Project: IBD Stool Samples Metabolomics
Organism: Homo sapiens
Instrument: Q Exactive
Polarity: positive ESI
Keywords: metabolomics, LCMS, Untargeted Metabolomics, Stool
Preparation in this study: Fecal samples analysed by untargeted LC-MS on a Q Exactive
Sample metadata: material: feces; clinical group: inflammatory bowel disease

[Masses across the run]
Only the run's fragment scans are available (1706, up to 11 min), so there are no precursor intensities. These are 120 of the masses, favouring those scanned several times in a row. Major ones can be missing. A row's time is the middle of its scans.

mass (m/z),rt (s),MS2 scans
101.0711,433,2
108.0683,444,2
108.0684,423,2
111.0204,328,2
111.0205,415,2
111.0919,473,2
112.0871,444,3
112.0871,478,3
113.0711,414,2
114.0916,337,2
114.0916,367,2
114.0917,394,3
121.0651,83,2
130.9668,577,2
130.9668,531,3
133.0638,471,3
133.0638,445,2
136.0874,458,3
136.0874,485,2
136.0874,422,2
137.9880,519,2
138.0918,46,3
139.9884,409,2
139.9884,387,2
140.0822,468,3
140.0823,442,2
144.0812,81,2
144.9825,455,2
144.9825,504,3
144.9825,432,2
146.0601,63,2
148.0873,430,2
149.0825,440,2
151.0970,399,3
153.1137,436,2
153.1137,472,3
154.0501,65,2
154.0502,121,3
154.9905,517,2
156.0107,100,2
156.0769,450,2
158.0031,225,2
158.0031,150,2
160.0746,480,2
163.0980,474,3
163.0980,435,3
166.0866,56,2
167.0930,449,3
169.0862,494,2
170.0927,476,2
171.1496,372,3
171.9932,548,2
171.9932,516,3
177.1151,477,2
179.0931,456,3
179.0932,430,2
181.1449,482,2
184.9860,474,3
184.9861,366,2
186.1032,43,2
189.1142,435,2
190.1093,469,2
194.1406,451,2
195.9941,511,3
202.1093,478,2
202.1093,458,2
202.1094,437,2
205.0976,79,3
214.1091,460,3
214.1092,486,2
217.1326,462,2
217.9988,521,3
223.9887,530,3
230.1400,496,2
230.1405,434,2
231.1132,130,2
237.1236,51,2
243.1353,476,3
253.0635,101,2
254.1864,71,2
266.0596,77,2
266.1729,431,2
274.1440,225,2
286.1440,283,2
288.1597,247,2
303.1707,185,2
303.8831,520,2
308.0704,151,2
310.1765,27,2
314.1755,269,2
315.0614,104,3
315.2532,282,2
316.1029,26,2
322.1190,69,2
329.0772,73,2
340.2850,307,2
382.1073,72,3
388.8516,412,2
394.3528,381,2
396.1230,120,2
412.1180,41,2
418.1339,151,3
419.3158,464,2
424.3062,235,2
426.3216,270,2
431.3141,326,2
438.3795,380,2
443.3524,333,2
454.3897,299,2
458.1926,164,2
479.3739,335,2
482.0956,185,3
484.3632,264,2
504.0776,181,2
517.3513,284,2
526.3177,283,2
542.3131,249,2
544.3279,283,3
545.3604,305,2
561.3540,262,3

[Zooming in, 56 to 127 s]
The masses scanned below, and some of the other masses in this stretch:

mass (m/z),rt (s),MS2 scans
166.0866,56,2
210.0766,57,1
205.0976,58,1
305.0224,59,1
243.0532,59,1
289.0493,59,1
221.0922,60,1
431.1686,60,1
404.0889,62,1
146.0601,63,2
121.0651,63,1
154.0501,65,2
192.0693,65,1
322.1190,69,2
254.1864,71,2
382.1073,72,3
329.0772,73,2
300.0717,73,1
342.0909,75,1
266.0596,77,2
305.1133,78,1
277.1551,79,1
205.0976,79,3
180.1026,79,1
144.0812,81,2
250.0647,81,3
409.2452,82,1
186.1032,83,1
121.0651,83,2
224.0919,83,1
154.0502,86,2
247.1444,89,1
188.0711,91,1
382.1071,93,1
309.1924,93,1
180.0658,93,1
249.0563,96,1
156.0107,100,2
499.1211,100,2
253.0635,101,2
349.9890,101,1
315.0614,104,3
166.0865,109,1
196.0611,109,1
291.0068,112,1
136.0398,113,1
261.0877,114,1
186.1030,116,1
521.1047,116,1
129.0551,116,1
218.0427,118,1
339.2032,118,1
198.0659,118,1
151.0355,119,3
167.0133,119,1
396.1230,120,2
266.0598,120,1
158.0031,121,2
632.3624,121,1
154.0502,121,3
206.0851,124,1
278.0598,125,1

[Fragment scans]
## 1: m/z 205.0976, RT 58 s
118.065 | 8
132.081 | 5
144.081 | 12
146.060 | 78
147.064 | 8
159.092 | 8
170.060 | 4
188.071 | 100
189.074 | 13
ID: C11H12N2O2, seen as [M+H]+. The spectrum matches Tryptophan, NC(Cc1c[nH]c2ccccc12)C(=O)O (MSI level 2). The isomer O=C(O)CNCc1c[nH]c2ccccc12 fits about as well.
Annotated peaks:
- 118.065 = C8H8N+ (C3H5NO2 lost)
- 132.081 = C9H10N+ (C2H3NO2 lost)
- 144.081 = C10H10N+ (CH3NO2 lost)
- 146.060 = C9H8NO+ (C2H5NO lost)
- 159.092 = C10H11N2+ (CH2O2 lost)
- 170.060 = C11H8NO+ (H2O + NH3 lost)
- 188.071 = C11H10NO2+ (NH3 lost)

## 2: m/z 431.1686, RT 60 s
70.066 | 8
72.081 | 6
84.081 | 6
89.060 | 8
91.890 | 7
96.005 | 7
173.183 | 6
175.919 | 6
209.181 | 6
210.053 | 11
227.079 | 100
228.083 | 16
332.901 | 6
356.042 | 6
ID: Appears at about the same time as scan 1, and together they fit one molecule, C11H12N2O2, as [M+H]+ there and [2M+Na]+ here. That would make the ion C22H24N4NaO4+.
Annotated peaks:
- 70.066 = C4H8N+
- 72.081 = C4H10N+
- 84.081 = C5H10N+
- 96.005 = C2H3NNaO2+
- 210.053 = C11H9NNaO2+
- 227.079 = C11H12N2NaO2+

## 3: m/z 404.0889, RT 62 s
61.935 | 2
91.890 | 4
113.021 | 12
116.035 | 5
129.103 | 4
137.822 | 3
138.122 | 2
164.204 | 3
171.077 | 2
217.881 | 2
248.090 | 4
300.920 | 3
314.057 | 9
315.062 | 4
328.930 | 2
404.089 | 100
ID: Likely formula C16H19N3O6S ([M+Na]+, ion C16H19N3NaO6S+). This ion alone may not settle the call. (p = 0.92).
Annotated peaks:
- 113.021 = C3H6NaO3+
- 116.035 = C4H6NO3+
- 129.103 = C6H13N2O+
- 171.077 = C7H11N2O3+
- 248.090 = C11H15NNaO4+
- 314.057 = C13H13N3NaO3S+ (C3H6O3 lost)
- 404.089 = C16H19N3NaO6S+ (precursor)

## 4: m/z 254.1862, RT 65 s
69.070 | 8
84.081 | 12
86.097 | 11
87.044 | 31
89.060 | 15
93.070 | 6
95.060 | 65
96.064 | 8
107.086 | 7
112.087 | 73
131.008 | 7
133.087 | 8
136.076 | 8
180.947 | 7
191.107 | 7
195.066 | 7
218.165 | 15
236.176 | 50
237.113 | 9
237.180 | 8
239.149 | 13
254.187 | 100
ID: Likely formula C13H23N3O2 ([M+H]+, ion C13H24N3O2+). (p = 0.94). Likely class: Fatty Acyls.
Annotated peaks:
- 69.070 = C5H9+
- 84.081 = C5H10N+
- 86.097 = C5H12N+
- 87.044 = C4H7O2+
- 93.070 = C7H9+
- 95.060 = C5H7N2+
- 107.086 = C8H11+
- 112.087 = C5H10N3+
- 136.076 = C8H10NO+
- 218.165 = C13H20N3+ (2 H2O lost)
- 236.176 = C13H22N3O+ (H2O lost)
- 254.187 = C13H24N3O2+ (precursor)

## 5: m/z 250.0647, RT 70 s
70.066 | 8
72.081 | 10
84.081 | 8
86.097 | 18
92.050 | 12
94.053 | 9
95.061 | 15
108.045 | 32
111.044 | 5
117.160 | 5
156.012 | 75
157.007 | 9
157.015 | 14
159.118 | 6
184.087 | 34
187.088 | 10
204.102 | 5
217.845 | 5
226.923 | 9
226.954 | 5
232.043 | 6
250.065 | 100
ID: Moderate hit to Sulfapyridine, Nc1ccc(S(=O)(=O)Nc2ccccn2)cc1; C11H11N3O2S as [M+H]+. The formula is firmer than the structure.
Annotated peaks:
- 92.050 = C6H6N+
- 94.053 = C5H6N2+•
- 95.061 = C5H7N2+
- 108.045 = C6H6NO+
- 156.012 = C6H6NO2S+ (C5H6N2 lost)
- 157.007 = C5H5N2O2S+ (C6H7N lost)
- 184.087 = C11H10N3+ (H2O2S lost)
- 250.065 = C11H12N3O2S+ (precursor)

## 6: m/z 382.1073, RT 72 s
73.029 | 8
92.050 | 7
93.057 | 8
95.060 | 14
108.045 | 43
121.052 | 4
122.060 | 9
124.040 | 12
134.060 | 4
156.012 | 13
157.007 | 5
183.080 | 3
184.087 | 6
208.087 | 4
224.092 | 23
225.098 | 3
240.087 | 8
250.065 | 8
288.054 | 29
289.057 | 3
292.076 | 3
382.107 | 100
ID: Likely formula C16H19N3O6S ([M+H]+, ion C16H20N3O6S+). (p = 0.98).
Annotated peaks:
- 73.029 = C3H5O2+
- 92.050 = C6H6N+
- 93.057 = C6H7N+•
- 95.060 = C5H7N2+
- 108.045 = C6H6NO+
- 122.060 = C7H8NO+
- 124.040 = C6H6NO2+
- 134.060 = C8H8NO+
- 156.012 = C6H6NO2S+
- 157.007 = C5H5N2O2S+
- 184.087 = C11H10N3+
- 208.087 = C13H10N3+
- 224.092 = C11H14NO4+
- 240.087 = C11H14NO5+
- 250.065 = C11H12N3O2S+
- 288.054 = C11H14NO6S+ (C5H6N2 lost)
- 292.076 = C13H14N3O3S+ (C3H6O3 lost)
- 382.107 = C16H20N3O6S+ (precursor)
Ranked candidates for C16H19N3O6S [M+H]+:
- O=S(=O)(Nc1ccccn1)c1ccc(NC2OCC(O)C(O)C2O)cc1 (in silico): 0.22
- O=S(=O)(Nc1ccccn1)c1ccc(N=CC(O)C(O)C(O)CO)cc1: 0.05
- something else: 0.73

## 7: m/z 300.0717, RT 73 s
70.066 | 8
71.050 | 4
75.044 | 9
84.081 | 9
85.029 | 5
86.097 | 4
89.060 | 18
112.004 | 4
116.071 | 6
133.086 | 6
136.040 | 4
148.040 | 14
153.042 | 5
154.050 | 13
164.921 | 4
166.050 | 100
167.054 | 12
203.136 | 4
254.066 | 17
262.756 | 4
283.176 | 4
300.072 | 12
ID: Likely formula C12H13NO8 ([M+H]+, ion C12H14NO8+). (p = 0.96).
Annotated peaks:
- 70.066 = C4H8N+
- 71.050 = C4H7O+
- 75.044 = C3H7O2+
- 84.081 = C5H10N+
- 85.029 = C4H5O2+
- 89.060 = C4H9O2+
- 116.071 = C5H10NO2+
- 136.040 = C7H6NO2+
- 148.040 = C8H6NO2+
- 154.050 = C7H8NO3+
- 166.050 = C8H8NO3+
- 254.066 = C11H12NO6+ (CH2O2 lost)
- 300.072 = C12H14NO8+ (precursor)

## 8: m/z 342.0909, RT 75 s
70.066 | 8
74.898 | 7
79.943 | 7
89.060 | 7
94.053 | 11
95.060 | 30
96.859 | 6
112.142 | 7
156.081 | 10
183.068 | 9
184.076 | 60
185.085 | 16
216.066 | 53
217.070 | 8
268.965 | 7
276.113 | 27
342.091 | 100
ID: Formula only (level 4): C17H15N3O3S, [M+H]+.
Annotated peaks:
- 70.066 = C4H8N+
- 94.053 = C5H6N2+•
- 95.060 = C5H7N2+
- 156.081 = C11H10N+
- 185.085 = C12H11NO+•
- 216.066 = C12H10NO3+
- 276.113 = C17H14N3O+ (H2O2S lost)
- 342.091 = C17H16N3O3S+ (precursor)

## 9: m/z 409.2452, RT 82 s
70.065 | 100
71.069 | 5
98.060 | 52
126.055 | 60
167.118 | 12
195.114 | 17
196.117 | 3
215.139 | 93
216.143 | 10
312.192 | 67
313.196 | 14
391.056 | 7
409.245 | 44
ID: Likely formula C20H32N4O5 ([M+H]+, ion C20H33N4O5+). (p = 0.99).
Annotated peaks:
- 70.065 = C4H8N+
- 98.060 = C5H8NO+
- 126.055 = C6H8NO2+
- 167.118 = C9H15N2O+
- 195.114 = C10H15N2O2+
- 215.139 = C10H19N2O3+
- 312.192 = C15H26N3O4+ (C5H7NO lost)
- 409.245 = C20H33N4O5+ (precursor)
Ranked candidates for C20H32N4O5 [M+H]+:
- CC(C)C(NC(=O)C1CCCN1C(=O)C1CCCN1C(=O)C1CCCN1)C(=O)O (in silico): 0.22
- something else: 0.78

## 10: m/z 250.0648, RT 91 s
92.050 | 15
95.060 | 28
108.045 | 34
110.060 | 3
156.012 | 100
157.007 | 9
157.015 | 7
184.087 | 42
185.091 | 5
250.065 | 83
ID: Level 2: Sulfapyridine | C11H11N3O2S | [M+H]+ | Nc1ccc(S(=O)(=O)Nc2ccccn2)cc1.
Annotated peaks:
- 92.050 = C6H6N+
- 95.060 = C5H7N2+
- 108.045 = C6H6NO+
- 156.012 = C6H6NO2S+ (C5H6N2 lost)
- 157.007 = C5H5N2O2S+ (C6H7N lost)
- 184.087 = C11H10N3+ (H2O2S lost)
- 250.065 = C11H12N3O2S+ (precursor)

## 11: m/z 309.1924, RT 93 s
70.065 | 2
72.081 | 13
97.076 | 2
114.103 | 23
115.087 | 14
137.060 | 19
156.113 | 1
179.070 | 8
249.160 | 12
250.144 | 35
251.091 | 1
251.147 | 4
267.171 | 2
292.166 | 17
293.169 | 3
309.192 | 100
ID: Likely formula C15H24N4O3 ([M+H]+, ion C15H25N4O3+). (p = 0.98).
Annotated peaks:
- 70.065 = C4H8N+
- 72.081 = C4H10N+
- 97.076 = C5H9N2+
- 114.103 = C5H12N3+
- 115.087 = C5H11N2O+
- 137.060 = C8H9O2+
- 179.070 = C10H11O3+
- 249.160 = C14H21N2O2+ (CH4N2O lost)
- 250.144 = C14H20NO3+ (CH5N3 lost)
- 267.171 = C14H23N2O3+ (CH2N2 lost)
- 292.166 = C15H22N3O3+ (NH3 lost)
- 309.192 = C15H25N4O3+ (precursor)
Ranked candidates for C15H24N4O3 [M+H]+:
- COc1cc(CCC(=O)NCCCCNC(=N)N)ccc1O (in silico): 0.13
- COc1ccc(CCC(=O)NCCCCNC(=N)N)cc1O (in silico): 0.07
- something else: 0.80

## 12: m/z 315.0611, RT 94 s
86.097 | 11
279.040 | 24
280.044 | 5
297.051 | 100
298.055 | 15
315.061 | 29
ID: Likely formula C15H10N2O6 ([M+H]+, ion C15H11N2O6+). (p = 0.94).
Annotated peaks:
- 297.051 = C15H9N2O5+ (H2O lost)
- 315.061 = C15H11N2O6+ (precursor)

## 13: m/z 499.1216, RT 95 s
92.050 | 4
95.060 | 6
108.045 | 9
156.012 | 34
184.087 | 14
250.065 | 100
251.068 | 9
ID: Ion formula C22H23N6O4S2+; adduct and structure open. (p = 0.99).
Annotated peaks:
- 92.050 = C6H6N+
- 95.060 = C5H7N2+
- 108.045 = C6H6NO+
- 156.012 = C6H6NO2S+

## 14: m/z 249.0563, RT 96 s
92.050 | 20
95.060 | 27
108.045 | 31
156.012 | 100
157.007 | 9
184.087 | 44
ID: Not annotated.

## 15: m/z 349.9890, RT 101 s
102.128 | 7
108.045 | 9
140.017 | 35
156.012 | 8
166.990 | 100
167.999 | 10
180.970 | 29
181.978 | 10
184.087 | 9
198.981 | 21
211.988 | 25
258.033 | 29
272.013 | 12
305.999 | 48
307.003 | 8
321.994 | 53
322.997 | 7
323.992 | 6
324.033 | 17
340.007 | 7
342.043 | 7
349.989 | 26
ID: Neutral losses: CO to 321.994, CO2 to 305.999. By mass alone: 108.045 C6H6NO+, 102.128 C6H16N+.

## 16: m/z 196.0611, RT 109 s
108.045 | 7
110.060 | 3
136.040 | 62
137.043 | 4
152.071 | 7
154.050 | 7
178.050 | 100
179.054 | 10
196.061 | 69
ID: Ion formula C9H10NO4+; adduct and structure open. (p = 1.00).
Annotated peaks:
- 108.045 = C6H6NO+ (C3H4O3 lost)
- 136.040 = C7H6NO2+ (C2H4O2 lost)
- 152.071 = C8H10NO2+ (CO2 lost)
- 154.050 = C7H8NO3+ (C2H2O lost)
- 178.050 = C9H8NO3+ (H2O lost)
- 196.061 = C9H10NO4+ (precursor)

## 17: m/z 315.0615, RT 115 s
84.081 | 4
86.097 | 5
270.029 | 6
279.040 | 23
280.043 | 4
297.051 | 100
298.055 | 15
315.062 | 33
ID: Likely formula C15H10N2O6 ([M+H]+, ion C15H11N2O6+). (p = 0.93).
Annotated peaks:
- 297.051 = C15H9N2O5+ (H2O lost)
- 315.062 = C15H11N2O6+ (precursor)

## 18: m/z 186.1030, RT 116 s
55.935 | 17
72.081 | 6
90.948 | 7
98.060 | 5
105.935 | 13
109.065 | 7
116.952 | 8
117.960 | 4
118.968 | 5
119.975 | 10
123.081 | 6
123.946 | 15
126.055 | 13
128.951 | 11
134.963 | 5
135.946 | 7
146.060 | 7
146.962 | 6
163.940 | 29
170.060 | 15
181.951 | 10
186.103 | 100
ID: Best ion formula, uncertain: C11H12N3+. This ion alone may not settle the call. Much of the strong signal is not assigned to this ion.

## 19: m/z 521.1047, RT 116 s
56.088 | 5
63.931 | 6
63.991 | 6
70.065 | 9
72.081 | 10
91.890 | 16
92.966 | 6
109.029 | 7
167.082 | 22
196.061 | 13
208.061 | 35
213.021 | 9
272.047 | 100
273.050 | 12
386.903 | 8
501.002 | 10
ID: [2M+Na]+ of C11H11N3O2S, probably Sulfapyridine, Nc1ccc(S(=O)(=O)Nc2ccccn2)cc1. This ion alone may not settle the call. (p = 0.90).
Annotated peaks:
- 70.065 = C4H8N+
- 72.081 = C4H10N+
- 109.029 = C6H5O2+
- 167.082 = C8H11N2O2+
- 196.061 = C9H10NO4+
- 208.061 = C10H10NO4+
- 213.021 = C8H6N4NaS+

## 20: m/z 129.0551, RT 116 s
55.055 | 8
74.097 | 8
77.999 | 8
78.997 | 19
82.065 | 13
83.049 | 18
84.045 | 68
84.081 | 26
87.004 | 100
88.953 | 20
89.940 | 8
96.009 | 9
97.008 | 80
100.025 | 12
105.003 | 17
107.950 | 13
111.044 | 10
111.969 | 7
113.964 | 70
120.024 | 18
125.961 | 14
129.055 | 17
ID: Neutral losses: CH2O2 to 83.049. By mass alone: 111.044 C6H7O2+, 84.045 C4H6NO+, 83.049 C5H7O+, 55.055 C4H7+.

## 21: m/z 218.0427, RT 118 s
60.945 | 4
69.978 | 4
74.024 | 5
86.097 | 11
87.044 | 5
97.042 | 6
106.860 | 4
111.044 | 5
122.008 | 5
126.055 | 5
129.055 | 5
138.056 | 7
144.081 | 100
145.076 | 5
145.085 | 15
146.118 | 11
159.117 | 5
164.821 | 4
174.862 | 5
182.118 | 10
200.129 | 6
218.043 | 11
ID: Ion formula C9H9NNaO4+; adduct and structure open. This ion alone may not settle the call. Much of the strong signal is not assigned to this ion.

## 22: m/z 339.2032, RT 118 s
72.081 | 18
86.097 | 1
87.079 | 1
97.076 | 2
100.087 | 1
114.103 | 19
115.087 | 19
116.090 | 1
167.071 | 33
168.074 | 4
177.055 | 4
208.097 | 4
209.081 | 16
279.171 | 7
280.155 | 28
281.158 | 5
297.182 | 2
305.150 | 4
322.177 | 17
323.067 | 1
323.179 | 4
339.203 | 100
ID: Likely formula C16H26N4O4 ([M+H]+, ion C16H27N4O4+). (p = 0.93).
Annotated peaks:
- 72.081 = C4H10N+
- 97.076 = C5H9N2+
- 114.103 = C5H12N3+
- 115.087 = C5H11N2O+
- 167.071 = C9H11O3+
- 177.055 = C10H9O3+
- 208.097 = C11H14NO3+
- 209.081 = C11H13O4+
- 279.171 = C15H23N2O3+ (CH4N2O lost)
- 280.155 = C15H22NO4+ (CH5N3 lost)
- 297.182 = C15H25N2O4+ (CH2N2 lost)
- 322.177 = C16H24N3O4+ (NH3 lost)
- 339.203 = C16H27N4O4+ (precursor)
Ranked candidates for C16H26N4O4 [M+H]+:
- COc1cc(CCC(=O)NCCCCN=C(N)N)cc(OC)c1O (in silico): 0.12
- something else: 0.88

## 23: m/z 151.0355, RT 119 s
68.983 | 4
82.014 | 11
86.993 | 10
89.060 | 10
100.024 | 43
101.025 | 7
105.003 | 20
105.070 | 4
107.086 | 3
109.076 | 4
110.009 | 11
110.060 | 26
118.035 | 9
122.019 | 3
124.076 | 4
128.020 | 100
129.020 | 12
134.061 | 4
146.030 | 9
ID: Probably not a sample metabolite as such: magnesium adduct ion, MgC5H7N2O2+. (p = 0.79)

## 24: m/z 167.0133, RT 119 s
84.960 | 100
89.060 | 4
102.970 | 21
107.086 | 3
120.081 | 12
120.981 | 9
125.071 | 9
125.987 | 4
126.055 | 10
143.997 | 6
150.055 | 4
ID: Probably not a sample metabolite as such: calcium adduct ion, CaC5H7N2O2+. (p = 0.65)

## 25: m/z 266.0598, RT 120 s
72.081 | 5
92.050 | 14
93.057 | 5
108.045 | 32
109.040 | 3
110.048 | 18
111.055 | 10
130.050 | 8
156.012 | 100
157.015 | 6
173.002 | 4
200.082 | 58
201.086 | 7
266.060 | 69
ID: Likely formula C11H11N3O3S ([M+H]+, ion C11H12N3O3S+). (p = 0.99).
Annotated peaks:
- 92.050 = C6H6N+
- 108.045 = C6H6NO+
- 110.048 = C5H6N2O+•
- 111.055 = C5H7N2O+
- 130.050 = C5H8NO3+
- 156.012 = C6H6NO2S+
- 200.082 = C11H10N3O+ (H2O2S lost)
- 266.060 = C11H12N3O3S+ (precursor)
Ranked candidates for C11H11N3O3S [M+H]+:
- 5-Hydroxysulfapyridine, Nc1ccc(S(=O)(=O)Nc2ccc(O)cn2)cc1: 0.28
- Nc1ccc(S(=O)(=O)Nc2ncccc2O)cc1 (in silico): 0.05
- something else: 0.67

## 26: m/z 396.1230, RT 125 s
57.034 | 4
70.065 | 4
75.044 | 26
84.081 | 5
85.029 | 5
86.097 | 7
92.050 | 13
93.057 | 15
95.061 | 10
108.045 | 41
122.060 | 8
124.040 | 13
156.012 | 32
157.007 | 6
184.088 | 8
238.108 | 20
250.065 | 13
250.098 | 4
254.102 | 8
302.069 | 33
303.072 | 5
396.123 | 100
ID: Likely formula C17H21N3O6S ([M+H]+, ion C17H22N3O6S+). (p = 0.79).
Annotated peaks:
- 57.034 = C3H5O+
- 70.065 = C4H8N+
- 75.044 = C3H7O2+
- 84.081 = C5H10N+
- 85.029 = C4H5O2+
- 86.097 = C5H12N+
- 92.050 = C6H6N+
- 93.057 = C6H7N+•
- 95.061 = C5H7N2+
- 108.045 = C6H6NO+
- 122.060 = C7H8NO+
- 124.040 = C6H6NO2+
- 156.012 = C6H6NO2S+
- 157.007 = C5H5N2O2S+
- 184.088 = C11H10N3+
- 238.108 = C12H16NO4+
- 250.065 = C11H12N3O2S+
- 250.098 = C15H12N3O+
- 254.102 = C12H16NO5+
- 302.069 = C12H16NO6S+ (C5H6N2 lost)
- 396.123 = C17H22N3O6S+ (precursor)

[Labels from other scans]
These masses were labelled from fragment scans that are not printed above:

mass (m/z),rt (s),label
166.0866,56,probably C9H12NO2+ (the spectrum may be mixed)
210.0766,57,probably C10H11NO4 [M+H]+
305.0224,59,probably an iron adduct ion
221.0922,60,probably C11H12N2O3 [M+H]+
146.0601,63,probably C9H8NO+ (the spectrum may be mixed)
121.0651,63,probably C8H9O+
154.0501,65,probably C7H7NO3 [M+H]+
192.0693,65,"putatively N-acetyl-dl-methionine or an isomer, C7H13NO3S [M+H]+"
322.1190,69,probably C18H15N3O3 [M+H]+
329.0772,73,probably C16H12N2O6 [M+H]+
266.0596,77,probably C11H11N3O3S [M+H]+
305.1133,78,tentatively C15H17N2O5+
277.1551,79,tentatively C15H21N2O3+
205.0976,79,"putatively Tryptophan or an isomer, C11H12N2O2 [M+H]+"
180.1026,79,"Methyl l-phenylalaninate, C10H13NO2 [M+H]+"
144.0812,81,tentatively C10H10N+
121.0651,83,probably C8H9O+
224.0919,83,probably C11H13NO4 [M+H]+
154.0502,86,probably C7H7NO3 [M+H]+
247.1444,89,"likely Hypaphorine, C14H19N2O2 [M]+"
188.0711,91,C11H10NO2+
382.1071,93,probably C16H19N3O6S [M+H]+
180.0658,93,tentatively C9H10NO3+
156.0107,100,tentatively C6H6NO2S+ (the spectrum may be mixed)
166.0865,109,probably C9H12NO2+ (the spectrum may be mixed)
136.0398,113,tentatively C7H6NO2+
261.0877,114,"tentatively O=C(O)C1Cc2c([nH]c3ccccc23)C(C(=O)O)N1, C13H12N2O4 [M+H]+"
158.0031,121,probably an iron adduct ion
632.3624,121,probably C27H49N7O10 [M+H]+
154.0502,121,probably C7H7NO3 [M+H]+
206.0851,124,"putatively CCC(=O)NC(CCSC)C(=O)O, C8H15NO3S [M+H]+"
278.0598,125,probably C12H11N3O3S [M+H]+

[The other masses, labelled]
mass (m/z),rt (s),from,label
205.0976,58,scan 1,"putatively Tryptophan or an isomer, C11H12N2O2 [M+H]+"
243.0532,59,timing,probably [M+K]+ of the molecule that gives 205.0976 (putatively Tryptophan or an isomer)
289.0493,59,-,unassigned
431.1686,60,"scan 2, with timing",probably [2M+Na]+ of the molecule that gives 205.0976 (putatively Tryptophan or an isomer)
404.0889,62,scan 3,probably C16H19N3O6S [M+Na]+
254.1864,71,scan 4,probably C13H23N3O2 [M+H]+
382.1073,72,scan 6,probably C16H19N3O6S [M+H]+
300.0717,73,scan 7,probably C12H13NO8 [M+H]+
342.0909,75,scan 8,probably C17H15N3O3S [M+H]+
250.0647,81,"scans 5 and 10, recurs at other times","putatively Sulfapyridine, C11H11N3O2S [M+H]+, often an added standard (perhaps background, or a peak's tail)"
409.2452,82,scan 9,probably C20H32N4O5 [M+H]+
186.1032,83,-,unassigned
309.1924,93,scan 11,probably C15H24N4O3 [M+H]+
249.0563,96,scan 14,unassigned
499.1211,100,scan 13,C22H23N6O4S2+
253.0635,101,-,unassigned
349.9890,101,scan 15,unassigned
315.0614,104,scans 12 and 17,probably C15H10N2O6 [M+H]+
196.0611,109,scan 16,C9H10NO4+
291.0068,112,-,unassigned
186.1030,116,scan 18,tentatively C11H12N3+ (the spectrum may be mixed)
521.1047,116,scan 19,"likely Sulfapyridine, C11H11N3O2S [2M+Na]+, often an added standard"
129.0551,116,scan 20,unassigned
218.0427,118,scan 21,probably C9H9NNaO4+ (the spectrum may be mixed)
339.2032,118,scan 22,probably C16H26N4O4 [M+H]+
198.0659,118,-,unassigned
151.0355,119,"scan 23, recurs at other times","probably a magnesium adduct ion (perhaps background, or a peak's tail)"
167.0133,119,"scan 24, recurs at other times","probably a calcium adduct ion (perhaps background, or a peak's tail)"
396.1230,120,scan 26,probably C17H21N3O6S [M+H]+
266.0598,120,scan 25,probably C11H11N3O3S [M+H]+

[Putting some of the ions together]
- At 58 s, 3 masses probably come from one molecule, putatively Tryptophan or an isomer (C11H12N2O2): 205.0976 [M+H]+, 243.0532 [M+K]+ and 431.1686 [2M+Na]+.